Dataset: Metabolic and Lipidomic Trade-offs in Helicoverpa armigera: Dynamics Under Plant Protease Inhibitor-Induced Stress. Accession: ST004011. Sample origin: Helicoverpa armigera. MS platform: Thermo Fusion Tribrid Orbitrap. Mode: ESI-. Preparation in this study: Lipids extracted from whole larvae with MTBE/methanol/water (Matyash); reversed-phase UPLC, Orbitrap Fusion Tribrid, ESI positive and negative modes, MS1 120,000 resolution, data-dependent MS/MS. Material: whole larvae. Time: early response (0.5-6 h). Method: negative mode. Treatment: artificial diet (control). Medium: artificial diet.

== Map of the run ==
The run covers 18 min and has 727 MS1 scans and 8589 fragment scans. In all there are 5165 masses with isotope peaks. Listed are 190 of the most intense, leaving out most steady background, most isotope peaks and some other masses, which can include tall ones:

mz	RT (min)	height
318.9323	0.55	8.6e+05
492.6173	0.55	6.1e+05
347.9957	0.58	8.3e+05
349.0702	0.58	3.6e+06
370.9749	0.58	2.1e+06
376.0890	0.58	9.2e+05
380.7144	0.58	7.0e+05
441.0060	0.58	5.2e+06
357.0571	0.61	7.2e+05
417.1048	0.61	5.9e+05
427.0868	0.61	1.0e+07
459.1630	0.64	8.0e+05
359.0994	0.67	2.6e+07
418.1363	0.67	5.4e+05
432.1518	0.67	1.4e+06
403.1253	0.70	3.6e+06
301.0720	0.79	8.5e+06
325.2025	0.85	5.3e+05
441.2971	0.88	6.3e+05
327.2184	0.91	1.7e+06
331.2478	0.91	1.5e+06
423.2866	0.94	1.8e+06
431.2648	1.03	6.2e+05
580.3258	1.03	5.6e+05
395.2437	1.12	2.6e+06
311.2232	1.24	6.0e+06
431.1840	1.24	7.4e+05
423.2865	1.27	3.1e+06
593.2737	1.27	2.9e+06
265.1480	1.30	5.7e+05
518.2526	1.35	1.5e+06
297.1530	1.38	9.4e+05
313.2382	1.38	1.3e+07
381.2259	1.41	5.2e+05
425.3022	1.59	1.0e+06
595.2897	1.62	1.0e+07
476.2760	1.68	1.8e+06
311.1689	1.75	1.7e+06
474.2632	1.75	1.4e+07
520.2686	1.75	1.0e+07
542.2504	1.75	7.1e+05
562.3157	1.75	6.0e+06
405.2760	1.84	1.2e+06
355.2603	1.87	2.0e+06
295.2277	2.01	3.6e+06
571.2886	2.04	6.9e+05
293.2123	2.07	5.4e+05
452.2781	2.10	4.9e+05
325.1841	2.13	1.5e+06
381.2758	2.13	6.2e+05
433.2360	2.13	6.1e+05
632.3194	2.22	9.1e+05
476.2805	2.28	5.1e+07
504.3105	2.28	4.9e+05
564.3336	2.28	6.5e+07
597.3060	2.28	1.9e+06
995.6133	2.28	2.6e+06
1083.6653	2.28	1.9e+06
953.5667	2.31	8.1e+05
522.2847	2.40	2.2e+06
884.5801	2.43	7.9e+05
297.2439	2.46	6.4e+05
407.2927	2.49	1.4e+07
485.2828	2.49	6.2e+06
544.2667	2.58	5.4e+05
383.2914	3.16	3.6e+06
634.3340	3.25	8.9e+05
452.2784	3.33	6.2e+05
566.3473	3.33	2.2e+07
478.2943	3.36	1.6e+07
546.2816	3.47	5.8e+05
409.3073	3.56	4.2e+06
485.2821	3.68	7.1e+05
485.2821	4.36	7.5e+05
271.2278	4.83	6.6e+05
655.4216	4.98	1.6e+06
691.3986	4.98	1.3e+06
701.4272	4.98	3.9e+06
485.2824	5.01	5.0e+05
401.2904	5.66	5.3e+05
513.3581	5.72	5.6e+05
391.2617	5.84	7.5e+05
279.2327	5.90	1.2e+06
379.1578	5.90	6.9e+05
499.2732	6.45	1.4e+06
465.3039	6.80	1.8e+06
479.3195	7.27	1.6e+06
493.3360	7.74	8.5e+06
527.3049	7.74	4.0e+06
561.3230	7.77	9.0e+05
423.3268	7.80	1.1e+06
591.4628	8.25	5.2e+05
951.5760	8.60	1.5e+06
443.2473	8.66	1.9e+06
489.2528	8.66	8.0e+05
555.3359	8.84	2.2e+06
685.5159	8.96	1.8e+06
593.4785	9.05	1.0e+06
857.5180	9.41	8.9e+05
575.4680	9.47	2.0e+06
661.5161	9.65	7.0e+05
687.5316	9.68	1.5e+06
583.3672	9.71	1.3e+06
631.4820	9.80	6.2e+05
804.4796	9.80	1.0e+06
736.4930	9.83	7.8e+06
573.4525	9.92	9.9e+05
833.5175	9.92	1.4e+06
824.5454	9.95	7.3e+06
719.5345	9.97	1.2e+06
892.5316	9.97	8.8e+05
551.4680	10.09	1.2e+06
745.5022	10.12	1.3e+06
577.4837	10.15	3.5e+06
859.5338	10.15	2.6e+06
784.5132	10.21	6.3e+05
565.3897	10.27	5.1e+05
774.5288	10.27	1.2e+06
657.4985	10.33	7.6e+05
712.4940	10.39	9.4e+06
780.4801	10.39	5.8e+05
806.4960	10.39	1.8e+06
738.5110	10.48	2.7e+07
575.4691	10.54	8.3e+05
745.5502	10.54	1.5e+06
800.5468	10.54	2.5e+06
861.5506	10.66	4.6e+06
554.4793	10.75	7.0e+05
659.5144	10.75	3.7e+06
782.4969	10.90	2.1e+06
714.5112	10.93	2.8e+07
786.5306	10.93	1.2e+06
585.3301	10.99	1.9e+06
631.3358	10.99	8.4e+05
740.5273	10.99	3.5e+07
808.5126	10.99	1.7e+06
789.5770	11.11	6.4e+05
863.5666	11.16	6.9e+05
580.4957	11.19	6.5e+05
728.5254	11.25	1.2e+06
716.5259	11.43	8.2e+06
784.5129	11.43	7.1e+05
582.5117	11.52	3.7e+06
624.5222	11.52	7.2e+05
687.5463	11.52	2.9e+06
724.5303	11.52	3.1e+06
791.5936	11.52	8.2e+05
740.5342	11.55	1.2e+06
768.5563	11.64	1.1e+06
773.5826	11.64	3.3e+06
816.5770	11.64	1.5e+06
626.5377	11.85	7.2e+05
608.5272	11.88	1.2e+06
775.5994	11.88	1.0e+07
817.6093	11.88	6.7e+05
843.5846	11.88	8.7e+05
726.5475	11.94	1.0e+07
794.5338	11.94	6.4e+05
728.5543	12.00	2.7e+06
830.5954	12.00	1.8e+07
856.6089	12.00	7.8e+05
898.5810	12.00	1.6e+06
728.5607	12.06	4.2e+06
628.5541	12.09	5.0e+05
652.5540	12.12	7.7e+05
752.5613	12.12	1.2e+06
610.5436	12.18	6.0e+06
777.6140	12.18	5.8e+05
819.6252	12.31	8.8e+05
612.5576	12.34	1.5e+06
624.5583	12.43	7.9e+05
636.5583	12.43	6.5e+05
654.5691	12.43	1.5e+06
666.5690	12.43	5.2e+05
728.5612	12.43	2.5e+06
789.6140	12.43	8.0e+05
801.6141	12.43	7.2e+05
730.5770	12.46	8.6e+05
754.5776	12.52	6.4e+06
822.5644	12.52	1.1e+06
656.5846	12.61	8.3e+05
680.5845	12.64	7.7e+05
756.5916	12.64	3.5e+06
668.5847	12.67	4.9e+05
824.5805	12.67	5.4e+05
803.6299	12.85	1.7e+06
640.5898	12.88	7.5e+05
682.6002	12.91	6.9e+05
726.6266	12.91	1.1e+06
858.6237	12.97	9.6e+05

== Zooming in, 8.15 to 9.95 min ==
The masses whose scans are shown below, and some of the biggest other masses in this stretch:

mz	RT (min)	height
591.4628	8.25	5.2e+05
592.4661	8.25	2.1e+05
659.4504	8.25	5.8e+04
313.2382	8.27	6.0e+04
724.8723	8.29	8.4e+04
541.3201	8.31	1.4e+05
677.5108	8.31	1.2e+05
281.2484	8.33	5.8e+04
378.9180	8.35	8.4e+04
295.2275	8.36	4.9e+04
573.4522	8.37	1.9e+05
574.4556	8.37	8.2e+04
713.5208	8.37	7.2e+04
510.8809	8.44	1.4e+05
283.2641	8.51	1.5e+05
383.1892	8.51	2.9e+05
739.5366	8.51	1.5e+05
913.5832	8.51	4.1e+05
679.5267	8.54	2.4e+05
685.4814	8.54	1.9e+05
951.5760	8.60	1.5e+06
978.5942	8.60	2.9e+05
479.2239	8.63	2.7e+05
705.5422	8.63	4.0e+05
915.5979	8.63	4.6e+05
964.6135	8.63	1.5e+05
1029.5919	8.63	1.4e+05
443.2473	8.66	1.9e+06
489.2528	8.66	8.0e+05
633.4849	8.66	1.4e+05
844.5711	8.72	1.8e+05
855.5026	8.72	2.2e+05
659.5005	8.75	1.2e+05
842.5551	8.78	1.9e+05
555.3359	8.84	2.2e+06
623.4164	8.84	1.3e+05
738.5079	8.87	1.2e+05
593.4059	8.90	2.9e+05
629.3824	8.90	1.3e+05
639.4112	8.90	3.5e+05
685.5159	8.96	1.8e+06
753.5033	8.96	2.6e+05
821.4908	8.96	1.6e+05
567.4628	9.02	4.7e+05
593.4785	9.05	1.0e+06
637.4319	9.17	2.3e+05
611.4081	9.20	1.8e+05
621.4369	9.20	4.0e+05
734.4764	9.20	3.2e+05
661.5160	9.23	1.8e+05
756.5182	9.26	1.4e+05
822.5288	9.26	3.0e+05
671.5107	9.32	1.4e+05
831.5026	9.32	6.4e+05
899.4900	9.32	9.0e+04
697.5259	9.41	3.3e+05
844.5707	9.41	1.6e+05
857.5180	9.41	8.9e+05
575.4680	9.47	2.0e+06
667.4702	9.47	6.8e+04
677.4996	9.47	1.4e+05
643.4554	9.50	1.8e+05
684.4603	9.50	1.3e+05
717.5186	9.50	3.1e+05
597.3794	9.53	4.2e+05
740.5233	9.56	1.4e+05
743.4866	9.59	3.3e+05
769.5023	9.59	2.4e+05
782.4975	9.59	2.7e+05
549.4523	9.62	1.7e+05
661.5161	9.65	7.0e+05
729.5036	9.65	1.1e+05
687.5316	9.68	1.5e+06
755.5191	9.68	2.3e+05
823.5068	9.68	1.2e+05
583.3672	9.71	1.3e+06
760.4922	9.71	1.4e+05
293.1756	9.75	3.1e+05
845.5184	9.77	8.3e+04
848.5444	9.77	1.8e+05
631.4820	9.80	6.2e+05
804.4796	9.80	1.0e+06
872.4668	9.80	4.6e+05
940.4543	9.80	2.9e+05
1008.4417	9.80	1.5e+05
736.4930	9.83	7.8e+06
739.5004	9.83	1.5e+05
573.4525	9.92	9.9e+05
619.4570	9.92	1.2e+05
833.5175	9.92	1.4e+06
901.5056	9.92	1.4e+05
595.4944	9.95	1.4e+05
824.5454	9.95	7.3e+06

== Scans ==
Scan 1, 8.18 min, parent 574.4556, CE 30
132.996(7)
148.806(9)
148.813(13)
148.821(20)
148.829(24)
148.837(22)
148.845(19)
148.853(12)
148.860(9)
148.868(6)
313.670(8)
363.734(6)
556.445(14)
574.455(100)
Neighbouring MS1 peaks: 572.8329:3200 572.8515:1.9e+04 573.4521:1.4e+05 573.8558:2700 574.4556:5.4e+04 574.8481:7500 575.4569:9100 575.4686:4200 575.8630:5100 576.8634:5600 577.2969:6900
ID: Tentative composition C36H61O5-. The selected precursor is its M+1 isotope peak.

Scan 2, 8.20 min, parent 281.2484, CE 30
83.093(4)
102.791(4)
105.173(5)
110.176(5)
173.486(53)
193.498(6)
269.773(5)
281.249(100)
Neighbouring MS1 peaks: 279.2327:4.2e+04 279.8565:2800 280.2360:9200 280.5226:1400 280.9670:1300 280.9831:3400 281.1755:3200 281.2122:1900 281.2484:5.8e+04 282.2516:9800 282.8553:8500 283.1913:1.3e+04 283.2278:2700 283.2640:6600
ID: The ion is C18H33O2-. This scan alone may not settle the call.

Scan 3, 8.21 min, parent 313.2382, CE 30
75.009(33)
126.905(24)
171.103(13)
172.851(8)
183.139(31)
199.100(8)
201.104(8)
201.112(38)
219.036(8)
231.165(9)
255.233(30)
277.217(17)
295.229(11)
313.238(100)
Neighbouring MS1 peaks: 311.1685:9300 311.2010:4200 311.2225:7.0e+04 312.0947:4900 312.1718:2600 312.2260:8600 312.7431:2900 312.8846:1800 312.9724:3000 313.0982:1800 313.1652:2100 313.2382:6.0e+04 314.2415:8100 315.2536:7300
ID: The ion is C18H33O4-. Confidence 0.98. Class: Fatty Acyls. This scan alone may not settle the call.
Peak formulas, by exact mass: 75.009 C2H3O3- | 171.103 C9H15O3- | 183.139 C11H19O2- | 201.112 C10H17O4- | 255.233 C16H31O2- | 277.217 C18H29O2- | 295.229 C18H31O3- | 313.238 precursor

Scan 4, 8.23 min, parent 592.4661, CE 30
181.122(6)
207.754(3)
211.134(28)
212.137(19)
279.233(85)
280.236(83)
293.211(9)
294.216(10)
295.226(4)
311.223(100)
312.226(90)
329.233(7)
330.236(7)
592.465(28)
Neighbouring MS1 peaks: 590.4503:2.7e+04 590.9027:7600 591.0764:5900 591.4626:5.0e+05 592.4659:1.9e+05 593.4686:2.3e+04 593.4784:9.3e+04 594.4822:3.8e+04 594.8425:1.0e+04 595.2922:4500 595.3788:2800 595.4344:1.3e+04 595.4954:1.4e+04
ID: The ion is C36H63O6-. Confidence 0.97. Class: Fatty Acyls. The selected precursor is its M+1 isotope peak.

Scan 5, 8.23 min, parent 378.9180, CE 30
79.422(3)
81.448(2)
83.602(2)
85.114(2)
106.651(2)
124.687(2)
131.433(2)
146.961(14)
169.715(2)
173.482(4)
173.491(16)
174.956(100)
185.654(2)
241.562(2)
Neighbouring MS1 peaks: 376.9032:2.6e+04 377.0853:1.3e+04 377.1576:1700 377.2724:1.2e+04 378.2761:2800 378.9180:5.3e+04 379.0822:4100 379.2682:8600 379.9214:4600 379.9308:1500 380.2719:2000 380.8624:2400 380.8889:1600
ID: Likely inorganic or metal-containing ion. This scan alone may not settle the call. Confidence 0.78.

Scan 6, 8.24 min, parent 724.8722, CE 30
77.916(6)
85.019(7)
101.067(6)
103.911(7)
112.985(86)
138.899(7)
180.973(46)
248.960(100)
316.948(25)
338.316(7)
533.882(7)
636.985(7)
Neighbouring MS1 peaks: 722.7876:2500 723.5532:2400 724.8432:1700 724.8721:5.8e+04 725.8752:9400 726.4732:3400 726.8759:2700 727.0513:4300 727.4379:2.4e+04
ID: Reads as salt cluster ion (C11H7O18F6Na8-). Confidence 0.87.

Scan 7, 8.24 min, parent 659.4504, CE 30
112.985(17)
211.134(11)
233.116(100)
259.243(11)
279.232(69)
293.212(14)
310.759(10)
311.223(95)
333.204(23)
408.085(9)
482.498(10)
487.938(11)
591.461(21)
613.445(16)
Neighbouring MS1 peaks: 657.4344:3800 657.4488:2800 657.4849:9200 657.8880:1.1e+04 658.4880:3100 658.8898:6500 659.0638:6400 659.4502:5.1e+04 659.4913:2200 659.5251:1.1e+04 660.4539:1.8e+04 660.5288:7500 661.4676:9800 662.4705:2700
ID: Tentative composition C37H64NaO8-. Another ion of the same compound would help confirm this. Confidence 0.74.
Peak formulas, by exact mass: 112.985 C2H2NaO4- | 211.134 C12H19O3- | 233.116 C12H18NaO3- | 259.243 C19H31- | 279.232 C18H31O2- | 293.212 C18H29O3- | 311.223 C18H31O4- | 333.204 C18H30NaO4- | 613.445 C36H62NaO6-

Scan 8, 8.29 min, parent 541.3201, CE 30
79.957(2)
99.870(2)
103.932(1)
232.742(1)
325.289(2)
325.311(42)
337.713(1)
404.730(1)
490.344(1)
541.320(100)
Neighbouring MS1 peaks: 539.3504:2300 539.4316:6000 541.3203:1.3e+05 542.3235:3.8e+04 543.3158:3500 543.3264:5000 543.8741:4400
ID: Tentative formulas, best first: C29H49O7S-, score 0.23.

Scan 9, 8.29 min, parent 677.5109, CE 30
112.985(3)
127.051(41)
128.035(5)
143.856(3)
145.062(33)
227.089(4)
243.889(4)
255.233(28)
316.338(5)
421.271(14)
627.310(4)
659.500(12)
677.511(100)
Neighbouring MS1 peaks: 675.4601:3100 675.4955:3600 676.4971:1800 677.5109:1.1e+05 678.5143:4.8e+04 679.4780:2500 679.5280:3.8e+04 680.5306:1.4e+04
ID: Tentative composition C39H69N2O7-. Confidence 0.84. Class: Carboxylic acids and derivatives.
Peak formulas, by exact mass: 127.051 C5H7N2O2- | 128.035 C5H6NO3- | 145.062 C5H9N2O3- | 227.089 C6H15N2O7- | 255.233 C16H31O2- | 421.271 C23H37N2O5- | 659.500 C39H67N2O6- | 677.511 precursor

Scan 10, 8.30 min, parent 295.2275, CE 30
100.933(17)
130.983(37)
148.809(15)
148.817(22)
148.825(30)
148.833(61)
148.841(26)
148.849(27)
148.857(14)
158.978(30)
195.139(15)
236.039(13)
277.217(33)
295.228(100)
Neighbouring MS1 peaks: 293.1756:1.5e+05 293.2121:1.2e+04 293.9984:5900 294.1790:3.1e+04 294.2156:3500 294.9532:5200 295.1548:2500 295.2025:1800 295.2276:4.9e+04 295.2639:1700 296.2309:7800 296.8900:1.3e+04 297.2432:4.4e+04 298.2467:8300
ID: The ion is C18H31O3-. Possibly formed in the source. Much of the strong signal is not assigned to this ion.

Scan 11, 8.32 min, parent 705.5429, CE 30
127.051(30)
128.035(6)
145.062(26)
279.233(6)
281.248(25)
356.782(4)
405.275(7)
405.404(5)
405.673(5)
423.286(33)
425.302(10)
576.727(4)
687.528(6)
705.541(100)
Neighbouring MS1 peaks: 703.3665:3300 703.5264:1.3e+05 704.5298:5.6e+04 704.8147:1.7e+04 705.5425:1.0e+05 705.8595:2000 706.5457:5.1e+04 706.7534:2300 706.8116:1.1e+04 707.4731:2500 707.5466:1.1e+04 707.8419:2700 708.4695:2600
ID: Tentative composition C41H73N2O7-. Confidence 0.84.
Peak formulas, by exact mass: 127.051 C5H7N2O2- | 128.035 C5H6NO3- | 145.062 C5H9N2O3- | 279.233 C18H31O2- | 281.248 C18H33O2- | 405.275 C23H37N2O4- | 423.286 C23H39N2O5- | 425.302 C23H41N2O5- | 687.528 C41H71N2O6- | 705.541 precursor

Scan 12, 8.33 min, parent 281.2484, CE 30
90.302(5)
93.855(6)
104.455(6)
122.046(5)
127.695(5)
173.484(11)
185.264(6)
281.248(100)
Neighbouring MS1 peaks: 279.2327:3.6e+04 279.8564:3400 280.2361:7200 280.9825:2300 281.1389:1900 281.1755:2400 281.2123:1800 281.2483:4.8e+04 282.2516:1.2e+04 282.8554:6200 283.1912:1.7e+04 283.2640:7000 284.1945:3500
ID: Tentative composition C18H33O2-. This scan alone may not settle the call.

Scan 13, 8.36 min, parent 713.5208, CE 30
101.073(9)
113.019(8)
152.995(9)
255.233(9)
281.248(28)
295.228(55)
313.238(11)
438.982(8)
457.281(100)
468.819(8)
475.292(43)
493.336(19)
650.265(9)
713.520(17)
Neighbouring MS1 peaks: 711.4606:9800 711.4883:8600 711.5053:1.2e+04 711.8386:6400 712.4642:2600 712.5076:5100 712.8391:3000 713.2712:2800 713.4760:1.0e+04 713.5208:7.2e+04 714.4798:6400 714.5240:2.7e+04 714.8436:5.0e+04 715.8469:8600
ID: Tentative composition C40H73O10-. Confidence 0.79.
Peak formulas, by exact mass: 255.233 C16H31O2- | 281.248 C18H33O2- | 295.228 C18H31O3- | 313.238 C18H33O4- | 457.281 C24H41O8- | 475.292 C24H43O9- | 493.336 C25H49O9- | 713.520 precursor

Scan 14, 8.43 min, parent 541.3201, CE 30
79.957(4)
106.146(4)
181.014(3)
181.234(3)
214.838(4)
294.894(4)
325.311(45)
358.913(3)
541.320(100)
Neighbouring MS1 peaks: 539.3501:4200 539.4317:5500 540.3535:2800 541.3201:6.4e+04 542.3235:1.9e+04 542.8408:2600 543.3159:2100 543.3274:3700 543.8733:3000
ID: Tentative formulas, best first: C29H49O7S-, score 0.18.

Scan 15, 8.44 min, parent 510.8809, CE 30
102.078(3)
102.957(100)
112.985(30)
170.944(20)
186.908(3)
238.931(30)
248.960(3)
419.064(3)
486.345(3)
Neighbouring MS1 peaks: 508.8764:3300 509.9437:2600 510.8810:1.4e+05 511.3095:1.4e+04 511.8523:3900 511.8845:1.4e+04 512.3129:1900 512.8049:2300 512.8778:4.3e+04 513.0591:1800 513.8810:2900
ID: Likely inorganic or metal-containing ion. Confidence 0.80.

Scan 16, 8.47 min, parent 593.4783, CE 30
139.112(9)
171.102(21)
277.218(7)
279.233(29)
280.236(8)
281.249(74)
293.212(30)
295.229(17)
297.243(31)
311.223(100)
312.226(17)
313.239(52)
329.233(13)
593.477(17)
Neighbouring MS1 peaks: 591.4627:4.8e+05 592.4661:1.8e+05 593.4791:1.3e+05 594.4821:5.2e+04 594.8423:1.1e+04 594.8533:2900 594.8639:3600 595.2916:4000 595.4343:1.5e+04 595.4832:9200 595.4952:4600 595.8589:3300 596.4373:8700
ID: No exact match. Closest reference: *OC(CCCCCCCCC)CCCCCCCC(=O)O with * = one 17:1 acyl chain ([M-H]- 549.4888), shifted by +43.9898 (+CO2). 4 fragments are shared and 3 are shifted. Ion C36H65O6-, neutral C36H66O6. The formula is firmer than the structure.
Peak formulas, by exact mass: 279.233 C18H31O2- | 281.249 C18H33O2- | 297.243 C18H33O3- | 311.223 C18H31O4- | 313.239 C18H33O4- | 329.233 C18H33O5- | 593.477 precursor

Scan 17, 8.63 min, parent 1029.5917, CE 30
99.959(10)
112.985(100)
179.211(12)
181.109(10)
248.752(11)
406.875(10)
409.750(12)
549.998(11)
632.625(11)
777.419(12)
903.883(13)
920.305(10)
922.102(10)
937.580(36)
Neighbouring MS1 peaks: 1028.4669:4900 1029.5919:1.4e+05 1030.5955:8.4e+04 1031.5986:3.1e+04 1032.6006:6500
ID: The ion is C58H84F3O12-. Confidence 0.94. Class: Benzene and substituted derivatives. Another ion of the same compound would help confirm this.
Peak formulas, by exact mass: 112.985 C2F3O2-

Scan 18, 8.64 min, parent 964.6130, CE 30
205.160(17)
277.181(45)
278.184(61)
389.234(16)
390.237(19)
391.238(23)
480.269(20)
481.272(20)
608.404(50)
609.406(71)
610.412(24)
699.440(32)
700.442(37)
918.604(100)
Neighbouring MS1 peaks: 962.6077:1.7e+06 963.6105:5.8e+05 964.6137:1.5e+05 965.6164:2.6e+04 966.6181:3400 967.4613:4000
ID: Losses from the precursor: CH2O2 to 918.604.

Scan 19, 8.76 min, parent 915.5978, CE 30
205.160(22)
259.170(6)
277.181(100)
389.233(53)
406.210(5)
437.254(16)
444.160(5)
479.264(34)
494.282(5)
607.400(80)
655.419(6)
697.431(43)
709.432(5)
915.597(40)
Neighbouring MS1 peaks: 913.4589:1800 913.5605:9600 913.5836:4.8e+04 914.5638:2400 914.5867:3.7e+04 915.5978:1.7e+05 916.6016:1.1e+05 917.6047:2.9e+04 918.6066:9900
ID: [M-H]- of C56H84O10; best candidate, uncertain: CC(C)(C)c1cc(CCC(=O)OCC(CO)(COC(=O)CCc2cc(C(C)(C)C)c(O)c(C(C)(C)C)c2)COC(=O)CCc2cc(C(C)(C)C)c(O)c(C(C)(C)C)c2)cc(C(C)(C)C)c1O. Confidence 0.62. Class: Benzene and substituted derivatives.
Structure candidates for C56H84O10 [M-H]-, most likely first: CC(C)(C)c1cc(CCC(=O)OCC(CO)(COC(=O)CCc2cc(C(C)(C)C)c(O)c(C(C)(C)C)c2)COC(=O)CCc2cc(C(C)(C)C)c(O)c(C(C)(C)C)c2)cc(C(C)(C)C)c1O: 62% | not listed: 38%
Peak formulas, by exact mass: 205.160 C14H21O- | 259.170 C17H23O2- | 277.181 C17H25O3- | 389.233 C23H33O5- | 437.254 C24H37O7- | 479.264 C26H39O8- | 607.400 C38H55O6- | 655.419 C39H59O8- | 697.431 C41H61O9- | 709.432 C42H61O9- | 915.597 precursor

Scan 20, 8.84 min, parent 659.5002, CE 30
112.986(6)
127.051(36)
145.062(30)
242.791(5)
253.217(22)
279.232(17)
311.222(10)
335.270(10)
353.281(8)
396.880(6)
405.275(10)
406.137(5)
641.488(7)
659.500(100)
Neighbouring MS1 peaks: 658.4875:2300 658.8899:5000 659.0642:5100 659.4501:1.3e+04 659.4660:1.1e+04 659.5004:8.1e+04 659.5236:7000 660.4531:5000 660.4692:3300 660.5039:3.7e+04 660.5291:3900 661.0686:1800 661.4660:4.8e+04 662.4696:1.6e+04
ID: Likely formula C39H68N2O6 ([M-H]-, ion C39H67N2O6-). Confidence 0.83.
Structure candidates for C39H68N2O6 [M-H]-, most likely first: CCCCCC=CCC=CCCCCCCCC(=O)OC(C=CCCCCCC)CCCCCCC(=O)NC(CCC(N)=O)C(=O)O (in silico): 15% | CCCCCC=CCC=CC(CCCCCCC(=O)NC(CCC(N)=O)C(=O)O)OC(=O)CCCCCCCC=CCCCCCC (in silico): 6% | not listed: 79%
Peak formulas, by exact mass: 127.051 C5H7N2O2- | 145.062 C5H9N2O3- | 253.217 C16H29O2- | 279.232 C18H31O2- | 311.222 C18H31O4- | 335.270 C20H35N2O2- | 353.281 C20H37N2O3- | 405.275 C23H37N2O4- | 641.488 C39H65N2O5- | 659.500 precursor

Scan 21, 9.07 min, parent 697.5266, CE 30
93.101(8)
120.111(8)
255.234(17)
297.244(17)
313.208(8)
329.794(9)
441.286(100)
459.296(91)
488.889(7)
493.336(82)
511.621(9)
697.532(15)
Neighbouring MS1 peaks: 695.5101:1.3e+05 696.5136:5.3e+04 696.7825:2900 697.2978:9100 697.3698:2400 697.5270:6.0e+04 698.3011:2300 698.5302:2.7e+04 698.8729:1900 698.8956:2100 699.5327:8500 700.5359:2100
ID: Tentative composition C40H73O9-. Confidence 0.68.
Structure candidates for C40H74O9 [M-H]-, most likely first: CCCCCCCCCCCCCCCC(=O)OCC1OC(OC(C)CCCCCCC=CCCCCCCCC(=O)O)C(O)C(O)C1O (in silico): 9% | CCCCCCCCCCCCCCCC(=O)OC1C(OC(C)CCCCCCC=CCCCCCCCC(=O)O)OC(CO)C(O)C1O (in silico): 4% | not listed: 87%
Peak formulas, by exact mass: 255.234 C16H31O2- | 297.244 C18H33O3- | 441.286 C24H41O7- | 459.296 C24H43O8- | 493.336 C25H49O9- | 697.532 precursor

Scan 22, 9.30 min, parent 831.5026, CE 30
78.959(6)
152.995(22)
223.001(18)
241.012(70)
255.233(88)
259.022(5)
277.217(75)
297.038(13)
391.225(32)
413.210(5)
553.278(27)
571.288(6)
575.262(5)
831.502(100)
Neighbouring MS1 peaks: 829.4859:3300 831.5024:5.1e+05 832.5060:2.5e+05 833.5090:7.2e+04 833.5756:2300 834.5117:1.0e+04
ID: The fragments point to phosphatidylinositol: PI 16:0_18:3, C43H77O13P, [M-H]-.
Peak formulas, by exact mass: 78.959 O3P- | 152.995 C3H6O5P- | 223.001 C6H8O7P- | 241.012 C6H10O8P- | 255.233 C16H31O2- | 259.022 C6H12O9P- | 277.217 C18H29O2- | 297.038 C9H14O9P- | 391.225 C19H36O6P- | 413.210 C21H34O6P- | 553.278 C25H46O11P- | 571.288 C25H48O12P- | 575.262 C27H44O11P- | 831.502 precursor

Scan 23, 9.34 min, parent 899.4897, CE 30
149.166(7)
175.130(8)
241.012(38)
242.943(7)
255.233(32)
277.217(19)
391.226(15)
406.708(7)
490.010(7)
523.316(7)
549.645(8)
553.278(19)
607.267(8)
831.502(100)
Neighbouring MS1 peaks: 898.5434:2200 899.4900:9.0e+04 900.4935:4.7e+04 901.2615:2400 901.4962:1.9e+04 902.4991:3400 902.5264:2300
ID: Comes out with scan 22, and together they fit one molecule, C43H77O13P, as [M-H]- there and [M-H+HCOONa]- here. Lipid PI 34:3 (C43H77O13P, [M-H+HCOONa]-); chains and positions are not fixed. Another ion of the same compound would help confirm this. Confidence 0.92.
Peak formulas, by exact mass: 255.233 C16H31O2- | 277.217 C18H29O2- | 523.316 C27H49NaO6P- | 607.267 C29H45NaO10P-

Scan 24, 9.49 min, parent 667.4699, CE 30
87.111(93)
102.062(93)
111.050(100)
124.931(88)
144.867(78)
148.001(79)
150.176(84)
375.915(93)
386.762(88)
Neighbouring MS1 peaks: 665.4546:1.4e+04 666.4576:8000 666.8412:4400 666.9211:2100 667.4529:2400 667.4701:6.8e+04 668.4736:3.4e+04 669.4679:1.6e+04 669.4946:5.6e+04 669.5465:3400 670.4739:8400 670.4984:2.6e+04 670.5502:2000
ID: Tentative composition C38H68O7P-. Another ion of the same compound would help confirm this. Much of the strong signal is not assigned to this ion.

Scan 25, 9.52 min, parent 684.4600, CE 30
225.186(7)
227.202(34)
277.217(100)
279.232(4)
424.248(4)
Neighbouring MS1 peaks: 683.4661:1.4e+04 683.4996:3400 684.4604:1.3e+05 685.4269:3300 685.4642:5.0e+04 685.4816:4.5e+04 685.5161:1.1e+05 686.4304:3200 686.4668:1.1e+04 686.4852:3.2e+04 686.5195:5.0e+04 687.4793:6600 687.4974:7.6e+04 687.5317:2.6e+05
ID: Likely formula C37H68NO8P ([M-H]-, ion C37H67NO8P-). Confidence 0.99. Class: Glycerophospholipids.
Peak formulas, by exact mass: 225.186 C14H25O2- | 227.202 C14H27O2- | 277.217 C18H29O2- | 279.232 C18H31O2-

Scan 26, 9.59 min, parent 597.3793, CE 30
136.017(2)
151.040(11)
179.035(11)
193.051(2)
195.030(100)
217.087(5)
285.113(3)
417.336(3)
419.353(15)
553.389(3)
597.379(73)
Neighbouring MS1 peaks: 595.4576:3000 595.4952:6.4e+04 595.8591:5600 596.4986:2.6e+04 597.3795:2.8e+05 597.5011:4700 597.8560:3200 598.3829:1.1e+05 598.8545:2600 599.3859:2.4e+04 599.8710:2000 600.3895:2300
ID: Tentative composition C36H53O7-. Another ion of the same compound would help confirm this. Confidence 0.69.
Peak formulas, by exact mass: 151.040 C8H7O3- | 179.035 C9H7O4- | 195.030 C9H7O5- | 217.087 C13H13O3- | 419.353 C27H47O3- | 597.379 precursor

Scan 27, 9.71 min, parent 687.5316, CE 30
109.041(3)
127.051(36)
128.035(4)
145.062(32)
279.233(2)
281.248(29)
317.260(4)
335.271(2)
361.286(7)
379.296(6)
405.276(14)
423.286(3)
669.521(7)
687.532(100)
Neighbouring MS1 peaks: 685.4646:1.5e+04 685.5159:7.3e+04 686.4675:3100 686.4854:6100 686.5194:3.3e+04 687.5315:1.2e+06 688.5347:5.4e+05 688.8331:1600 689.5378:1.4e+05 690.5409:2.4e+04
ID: Tentative composition C41H71N2O6-. Confidence 0.89. Class: Carboxylic acids and derivatives.
Peak formulas, by exact mass: 109.041 C5H5N2O- | 127.051 C5H7N2O2- | 128.035 C5H6NO3- | 145.062 C5H9N2O3- | 279.233 C18H31O2- | 281.248 C18H33O2- | 317.260 C20H33N2O- | 335.271 C20H35N2O2- | 361.286 C22H37N2O2- | 379.296 C22H39N2O3- | 405.276 C23H37N2O4- | 423.286 C23H39N2O5- | 669.521 C41H69N2O5- | 687.532 precursor

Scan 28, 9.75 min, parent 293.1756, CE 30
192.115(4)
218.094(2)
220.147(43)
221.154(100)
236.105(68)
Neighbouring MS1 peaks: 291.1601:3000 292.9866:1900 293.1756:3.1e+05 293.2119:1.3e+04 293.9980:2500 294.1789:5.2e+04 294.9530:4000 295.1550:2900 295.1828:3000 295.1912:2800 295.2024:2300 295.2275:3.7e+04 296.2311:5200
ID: Precursor ion composition C17H25O4-; no structure assigned.
Peak formulas, by exact mass: 220.147 C14H20O2-• | 221.154 C14H21O2- | 236.105 C13H16O4-•

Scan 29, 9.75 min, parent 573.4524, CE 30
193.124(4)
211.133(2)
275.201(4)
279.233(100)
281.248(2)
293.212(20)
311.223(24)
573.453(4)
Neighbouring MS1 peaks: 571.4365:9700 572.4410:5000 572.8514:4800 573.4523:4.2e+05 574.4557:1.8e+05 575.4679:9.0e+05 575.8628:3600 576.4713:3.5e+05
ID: Likely formula C36H62O5 ([M-H]-, ion C36H61O5-). Confidence 0.99. Class: Fatty Acyls.
Structure candidates for C36H62O5 [M-H]-, most likely first: CCCCCC=CCC=CCCCCCCCC(=O)OC(C=CC1OC1CCCCCCCC(=O)O)CCCCC (in silico): 7% | CCCCCC=CCC=CCCCCCCCC(=O)OC(CCCCCCC=CC=CC(O)CCCCC)C(=O)O (in silico): 3% | not listed: 90%
Peak formulas, by exact mass: 275.201 C18H27O2- | 279.233 C18H31O2- | 293.212 C18H29O3- | 311.223 C18H31O4- | 573.453 precursor

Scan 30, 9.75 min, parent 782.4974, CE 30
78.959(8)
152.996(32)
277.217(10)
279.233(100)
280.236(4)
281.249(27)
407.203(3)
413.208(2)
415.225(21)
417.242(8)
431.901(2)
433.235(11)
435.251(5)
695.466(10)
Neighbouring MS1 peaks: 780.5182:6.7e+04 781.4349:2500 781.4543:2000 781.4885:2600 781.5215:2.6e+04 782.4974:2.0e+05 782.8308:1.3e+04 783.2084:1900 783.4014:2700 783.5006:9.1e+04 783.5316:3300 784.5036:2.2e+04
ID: phosphatidylserine; PS 18:2_18:2; C42H74NO10P; [M-H]-.
Peak formulas, by exact mass: 78.959 O3P- | 152.996 C3H6O5P- | 277.217 C18H29O2- | 279.233 C18H31O2- | 281.249 C18H33O2- | 415.225 C21H36O6P- | 433.235 C21H38O7P- | 435.251 C21H40O7P- | 695.466 C39H68O8P-

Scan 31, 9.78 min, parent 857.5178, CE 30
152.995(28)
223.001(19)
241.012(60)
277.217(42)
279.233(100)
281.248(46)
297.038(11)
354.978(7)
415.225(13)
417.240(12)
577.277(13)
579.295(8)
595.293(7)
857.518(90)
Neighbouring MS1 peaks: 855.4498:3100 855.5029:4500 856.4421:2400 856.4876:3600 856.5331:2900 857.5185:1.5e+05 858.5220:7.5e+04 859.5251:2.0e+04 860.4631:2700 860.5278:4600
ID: Level 3: PI 36:4 | C45H79O13P | [M-H]-.
Peak formulas, by exact mass: 152.995 C3H6O5P- | 223.001 C6H8O7P- | 241.012 C6H10O8P- | 277.217 C18H29O2- | 279.233 C18H31O2- | 281.248 C18H33O2- | 297.038 C9H14O9P- | 415.225 C21H36O6P- | 417.240 C21H38O6P- | 577.277 C27H46O11P- | 579.295 C27H48O11P- | 857.518 precursor

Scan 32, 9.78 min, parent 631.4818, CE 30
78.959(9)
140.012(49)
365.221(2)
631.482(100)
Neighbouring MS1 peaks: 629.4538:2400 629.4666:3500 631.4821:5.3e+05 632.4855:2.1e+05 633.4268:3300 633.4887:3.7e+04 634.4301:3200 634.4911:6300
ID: The ion is C34H68N2O6P-. Confidence 1.00. Class: Organic phosphoric acids and derivatives.
Peak formulas, by exact mass: 78.959 O3P- | 140.012 C2H7NO4P- | 631.482 precursor

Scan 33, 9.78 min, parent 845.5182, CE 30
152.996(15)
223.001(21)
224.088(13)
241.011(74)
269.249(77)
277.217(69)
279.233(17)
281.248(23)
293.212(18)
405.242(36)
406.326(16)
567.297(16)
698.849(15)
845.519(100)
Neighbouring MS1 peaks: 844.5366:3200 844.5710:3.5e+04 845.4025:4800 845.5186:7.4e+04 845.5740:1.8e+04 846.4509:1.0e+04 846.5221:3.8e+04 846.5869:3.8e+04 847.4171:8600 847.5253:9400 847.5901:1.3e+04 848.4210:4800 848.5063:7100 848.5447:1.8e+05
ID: Fragments are those of a phosphatidylinositol. Mass fits PI 17:0_18:3, C44H79O13P, as [M-H]-.
Peak formulas, by exact mass: 152.996 C3H6O5P- | 223.001 C6H8O7P- | 241.011 C6H10O8P- | 269.249 C17H33O2- | 277.217 C18H29O2- | 279.233 C18H31O2- | 281.248 C18H33O2- | 293.212 C18H29O3- | 845.519 precursor

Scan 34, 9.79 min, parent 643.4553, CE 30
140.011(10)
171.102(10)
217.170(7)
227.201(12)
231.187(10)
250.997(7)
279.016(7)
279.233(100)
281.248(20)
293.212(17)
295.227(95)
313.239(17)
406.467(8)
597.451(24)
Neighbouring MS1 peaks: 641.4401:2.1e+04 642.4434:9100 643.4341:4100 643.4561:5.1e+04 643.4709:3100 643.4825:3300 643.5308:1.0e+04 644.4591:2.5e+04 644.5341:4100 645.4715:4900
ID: The ion is C37H64NaO7-. Confidence 0.91. Class: Fatty Acyls. Another ion of the same compound would help confirm this.
Peak formulas, by exact mass: 140.011 C6H4O4-• | 171.102 C9H15O3- | 227.201 C14H27O2- | 279.233 C18H31O2- | 281.248 C18H33O2- | 293.212 C18H29O3- | 295.227 C18H31O3- | 313.239 C18H33O4- | 597.451 C36H62NaO5-

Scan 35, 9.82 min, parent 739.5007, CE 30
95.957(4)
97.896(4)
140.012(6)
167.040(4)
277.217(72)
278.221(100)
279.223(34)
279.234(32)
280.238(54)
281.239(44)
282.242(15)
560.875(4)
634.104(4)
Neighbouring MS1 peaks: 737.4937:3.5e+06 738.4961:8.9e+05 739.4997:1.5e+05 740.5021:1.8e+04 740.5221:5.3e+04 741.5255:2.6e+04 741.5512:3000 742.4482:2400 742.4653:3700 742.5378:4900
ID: The ion is C38H73N2NaO8P-. Another ion of the same compound would help confirm this. Confidence 0.95.
Peak formulas, by exact mass: 277.217 C18H29O2- | 279.234 C18H31O2-

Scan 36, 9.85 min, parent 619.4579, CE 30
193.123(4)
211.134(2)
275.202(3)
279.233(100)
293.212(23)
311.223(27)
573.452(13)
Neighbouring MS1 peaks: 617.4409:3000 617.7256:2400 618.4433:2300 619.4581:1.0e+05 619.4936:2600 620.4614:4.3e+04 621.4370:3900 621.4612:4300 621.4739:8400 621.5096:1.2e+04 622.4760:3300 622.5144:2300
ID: Elutes with scan 29, and together they fit one molecule, C36H62O5, as [M-H]- there and [M+HCOO]- here. So this ion is probably C37H63O7-.
Peak formulas, by exact mass: 279.233 C18H31O2- | 293.212 C18H29O3- | 311.223 C18H31O4- | 573.452 C36H61O5-

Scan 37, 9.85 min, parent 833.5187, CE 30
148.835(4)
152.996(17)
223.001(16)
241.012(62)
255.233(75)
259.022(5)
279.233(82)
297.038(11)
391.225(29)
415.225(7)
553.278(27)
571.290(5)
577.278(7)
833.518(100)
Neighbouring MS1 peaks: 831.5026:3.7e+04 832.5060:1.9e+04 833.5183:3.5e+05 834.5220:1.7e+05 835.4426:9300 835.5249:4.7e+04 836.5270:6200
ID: The fragments point to phosphatidylinositol: PI 16:0_18:2, C43H79O13P, [M-H]-.
Peak formulas, by exact mass: 152.996 C3H6O5P- | 223.001 C6H8O7P- | 241.012 C6H10O8P- | 255.233 C16H31O2- | 259.022 C6H12O9P- | 279.233 C18H31O2- | 297.038 C9H14O9P- | 391.225 C19H36O6P- | 415.225 C21H36O6P- | 553.278 C25H46O11P- | 571.290 C25H48O12P- | 577.278 C27H46O11P- | 833.518 precursor

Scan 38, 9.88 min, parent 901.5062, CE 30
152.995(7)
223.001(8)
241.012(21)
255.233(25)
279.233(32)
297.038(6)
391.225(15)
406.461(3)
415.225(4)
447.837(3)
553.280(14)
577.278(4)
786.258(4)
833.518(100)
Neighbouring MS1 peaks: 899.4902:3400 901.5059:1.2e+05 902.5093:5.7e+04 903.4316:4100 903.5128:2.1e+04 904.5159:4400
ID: Comes out with scan 37, and together they fit one molecule, C43H79O13P, as [M-H]- there and [M-H+HCOONa]- here. Lipid PI 34:2 (C43H79O13P, [M-H+HCOONa]-); chains and positions are not fixed. Another ion of the same compound would help confirm this. Confidence 0.93.
Peak formulas, by exact mass: 255.233 C16H31O2- | 279.233 C18H31O2- | 553.280 C25H46O11P-

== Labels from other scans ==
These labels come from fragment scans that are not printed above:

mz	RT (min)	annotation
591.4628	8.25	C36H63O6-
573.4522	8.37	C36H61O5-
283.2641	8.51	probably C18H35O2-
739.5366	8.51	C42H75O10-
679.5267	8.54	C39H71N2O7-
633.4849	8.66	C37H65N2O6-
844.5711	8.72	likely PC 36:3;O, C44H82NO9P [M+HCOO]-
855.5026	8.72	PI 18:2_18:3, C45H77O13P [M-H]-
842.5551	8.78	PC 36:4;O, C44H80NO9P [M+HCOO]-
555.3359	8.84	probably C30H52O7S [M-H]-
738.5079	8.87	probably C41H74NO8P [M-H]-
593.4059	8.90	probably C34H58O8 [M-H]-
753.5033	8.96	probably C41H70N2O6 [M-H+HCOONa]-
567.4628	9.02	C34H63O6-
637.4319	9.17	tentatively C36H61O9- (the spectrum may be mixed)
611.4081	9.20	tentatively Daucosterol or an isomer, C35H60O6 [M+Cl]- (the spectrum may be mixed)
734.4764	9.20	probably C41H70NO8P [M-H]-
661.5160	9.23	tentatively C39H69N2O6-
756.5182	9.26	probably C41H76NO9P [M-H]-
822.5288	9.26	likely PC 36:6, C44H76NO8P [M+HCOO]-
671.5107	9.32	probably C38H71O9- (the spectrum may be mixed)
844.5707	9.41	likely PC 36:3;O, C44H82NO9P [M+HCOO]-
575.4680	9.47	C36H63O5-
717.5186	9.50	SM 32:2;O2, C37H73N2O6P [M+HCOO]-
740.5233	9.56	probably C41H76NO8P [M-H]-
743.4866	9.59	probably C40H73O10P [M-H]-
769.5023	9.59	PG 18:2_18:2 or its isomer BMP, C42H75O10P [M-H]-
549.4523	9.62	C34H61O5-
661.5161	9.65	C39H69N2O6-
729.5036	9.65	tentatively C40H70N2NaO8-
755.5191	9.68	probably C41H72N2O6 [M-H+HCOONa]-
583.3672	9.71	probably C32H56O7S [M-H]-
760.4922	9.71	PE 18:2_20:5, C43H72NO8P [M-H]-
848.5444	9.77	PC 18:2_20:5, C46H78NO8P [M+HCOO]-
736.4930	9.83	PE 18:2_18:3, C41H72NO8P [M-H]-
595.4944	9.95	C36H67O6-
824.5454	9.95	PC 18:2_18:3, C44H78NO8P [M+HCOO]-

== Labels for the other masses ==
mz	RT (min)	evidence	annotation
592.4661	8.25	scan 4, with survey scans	probably an isotope peak of 591.4628
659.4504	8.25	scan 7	tentatively C37H64NaO8-
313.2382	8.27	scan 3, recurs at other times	probably C18H33O4- (perhaps background, or a peak's tail)
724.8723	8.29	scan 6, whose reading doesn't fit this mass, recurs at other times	no label (perhaps background, or a peak's tail)
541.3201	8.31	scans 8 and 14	no label
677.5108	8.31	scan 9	tentatively C39H69N2O7-
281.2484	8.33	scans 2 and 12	probably C18H33O2-
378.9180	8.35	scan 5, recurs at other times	probably an inorganic or metal-containing ion (perhaps background, or a peak's tail)
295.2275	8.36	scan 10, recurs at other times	probably C18H31O3- (the spectrum may be mixed) (perhaps background, or a peak's tail)
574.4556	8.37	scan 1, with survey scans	probably an isotope peak of 573.4522
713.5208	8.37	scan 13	tentatively C40H73O10-
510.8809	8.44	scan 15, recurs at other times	probably an inorganic or metal-containing ion (perhaps background, or a peak's tail)
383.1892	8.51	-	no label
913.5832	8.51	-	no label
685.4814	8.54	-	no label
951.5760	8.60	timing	probably [M+Cl]- of the molecule that gives 915.5979 (C56H84O10), usually a lab contaminant
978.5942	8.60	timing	probably [M+NO3]- of the molecule that gives 915.5979 (C56H84O10), usually a lab contaminant
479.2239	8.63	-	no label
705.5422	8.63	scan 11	tentatively C41H73N2O7-
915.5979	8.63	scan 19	tentatively CC(C)(C)c1cc(CCC(=O)OCC(CO)(COC(=O)CCc2cc(C(C)(C)C)c(O)c(C(C)(C)C)c2)COC(=O)CCc2cc(C(C)(C)C)c(O)c(C(C)(C)C)c2)cc(C(C)(C)C)c1O, C56H84O10 [M-H]-, usually a lab contaminant
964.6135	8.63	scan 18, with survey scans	probably an isotope peak of 961.6042
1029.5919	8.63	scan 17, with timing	probably [M+CF3COO]- of the molecule that gives 915.5979 (C56H84O10), usually a lab contaminant
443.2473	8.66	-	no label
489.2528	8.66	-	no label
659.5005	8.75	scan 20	probably C39H68N2O6 [M-H]-
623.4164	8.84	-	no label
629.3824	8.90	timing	probably [M+Cl]- of the molecule that gives 593.4059 (C34H58O8)
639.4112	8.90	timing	probably [M+HCOO]- of the molecule that gives 593.4059 (C34H58O8)
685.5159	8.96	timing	probably [M-H]- of the molecule that gives 753.5033 (C41H70N2O6)
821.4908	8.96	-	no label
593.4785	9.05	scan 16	probably C36H66O6 [M-H]-
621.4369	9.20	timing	probably [M+HCOO]- of the molecule that gives 611.4081 (tentatively Daucosterol or an isomer)
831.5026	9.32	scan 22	PI 16:0_18:3, C43H77O13P [M-H]-
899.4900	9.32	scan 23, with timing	probably [M-H+HCOONa]- of the molecule that gives 831.5026 (PI 16:0_18:3)
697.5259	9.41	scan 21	tentatively C40H73O9-
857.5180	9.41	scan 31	PI 36:4, C45H79O13P [M-H]-
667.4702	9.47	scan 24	tentatively C38H68O7P- (the spectrum may be mixed)
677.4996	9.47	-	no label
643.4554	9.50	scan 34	probably C37H64NaO7-
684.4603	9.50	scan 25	probably C37H68NO8P [M-H]-
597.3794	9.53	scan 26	tentatively C36H53O7-
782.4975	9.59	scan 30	PS 18:2_18:2, C42H74NO10P [M-H]-
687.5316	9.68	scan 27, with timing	probably [M-H]- of the molecule that gives 755.5191 (C41H72N2O6)
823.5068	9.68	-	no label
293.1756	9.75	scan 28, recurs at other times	C17H25O4- (perhaps background, or a peak's tail)
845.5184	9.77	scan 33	PI 17:0_18:3, C44H79O13P [M-H]-
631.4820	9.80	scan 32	C34H68N2O6P-
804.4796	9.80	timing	probably [M-H+HCOONa]- of the molecule that gives 736.4930 (PE 18:2_18:3)
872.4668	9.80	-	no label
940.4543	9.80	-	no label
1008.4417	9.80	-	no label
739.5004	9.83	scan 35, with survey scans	probably an isotope peak of 736.4930, and not the ion that its scan alone suggests
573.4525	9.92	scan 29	probably C36H62O5 [M-H]-
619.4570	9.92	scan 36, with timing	probably [M+HCOO]- of the molecule that gives 573.4525 (C36H62O5)
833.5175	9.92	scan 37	PI 16:0_18:2, C43H79O13P [M-H]-
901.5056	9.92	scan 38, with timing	probably [M-H+HCOONa]- of the molecule that gives 833.5175 (PI 16:0_18:2)

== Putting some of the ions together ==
- At 8.63 min, 4 masses probably come from one molecule, tentatively CC(C)(C)c1cc(CCC(=O)OCC(CO)(COC(=O)CCc2cc(C(C)(C)C)c(O)c(C(C)(C)C)c2)COC(=O)CCc2cc(C(C)(C)C)c(O)c(C(C)(C)C)c2)cc(C(C)(C)C)c1O (C56H84O10), usually a lab contaminant: 915.5979 [M-H]-, 951.5760 [M+Cl]-, 978.5942 [M+NO3]- and 1029.5919 [M+CF3COO]-.
- At 8.90 min, 3 masses probably come from one molecule, C34H58O8: 593.4059 [M-H]-, 639.4112 [M+HCOO]- and 629.3824 [M+Cl]-.
- At 8.96 min, 2 masses probably come from one molecule, C41H70N2O6: 753.5033 [M-H+HCOONa]- and 685.5159 [M-H]-.
- At 9.20 min, 2 masses probably come from one molecule, tentatively Daucosterol or an isomer (C35H60O6): 611.4081 [M+Cl]- and 621.4369 [M+HCOO]-.
- At 9.32 min, 2 masses probably come from one molecule, PI 16:0_18:3 (C43H77O13P): 831.5026 [M-H]- and 899.4900 [M-H+HCOONa]-.
- At 9.68 min, 2 masses probably come from one molecule, C41H72N2O6: 755.5191 [M-H+HCOONa]- and 687.5316 [M-H]-.
- At 9.83 min, 2 masses probably come from one molecule, PE 18:2_18:3 (C41H72NO8P): 736.4930 [M-H]- and 804.4796 [M-H+HCOONa]-.
- At 9.92 min, 2 masses probably come from one molecule, PI 16:0_18:2 (C43H79O13P): 833.5175 [M-H]- and 901.5056 [M-H+HCOONa]-.
- At 9.92 min, 2 masses probably come from one molecule, C36H62O5: 573.4525 [M-H]- and 619.4570 [M+HCOO]-.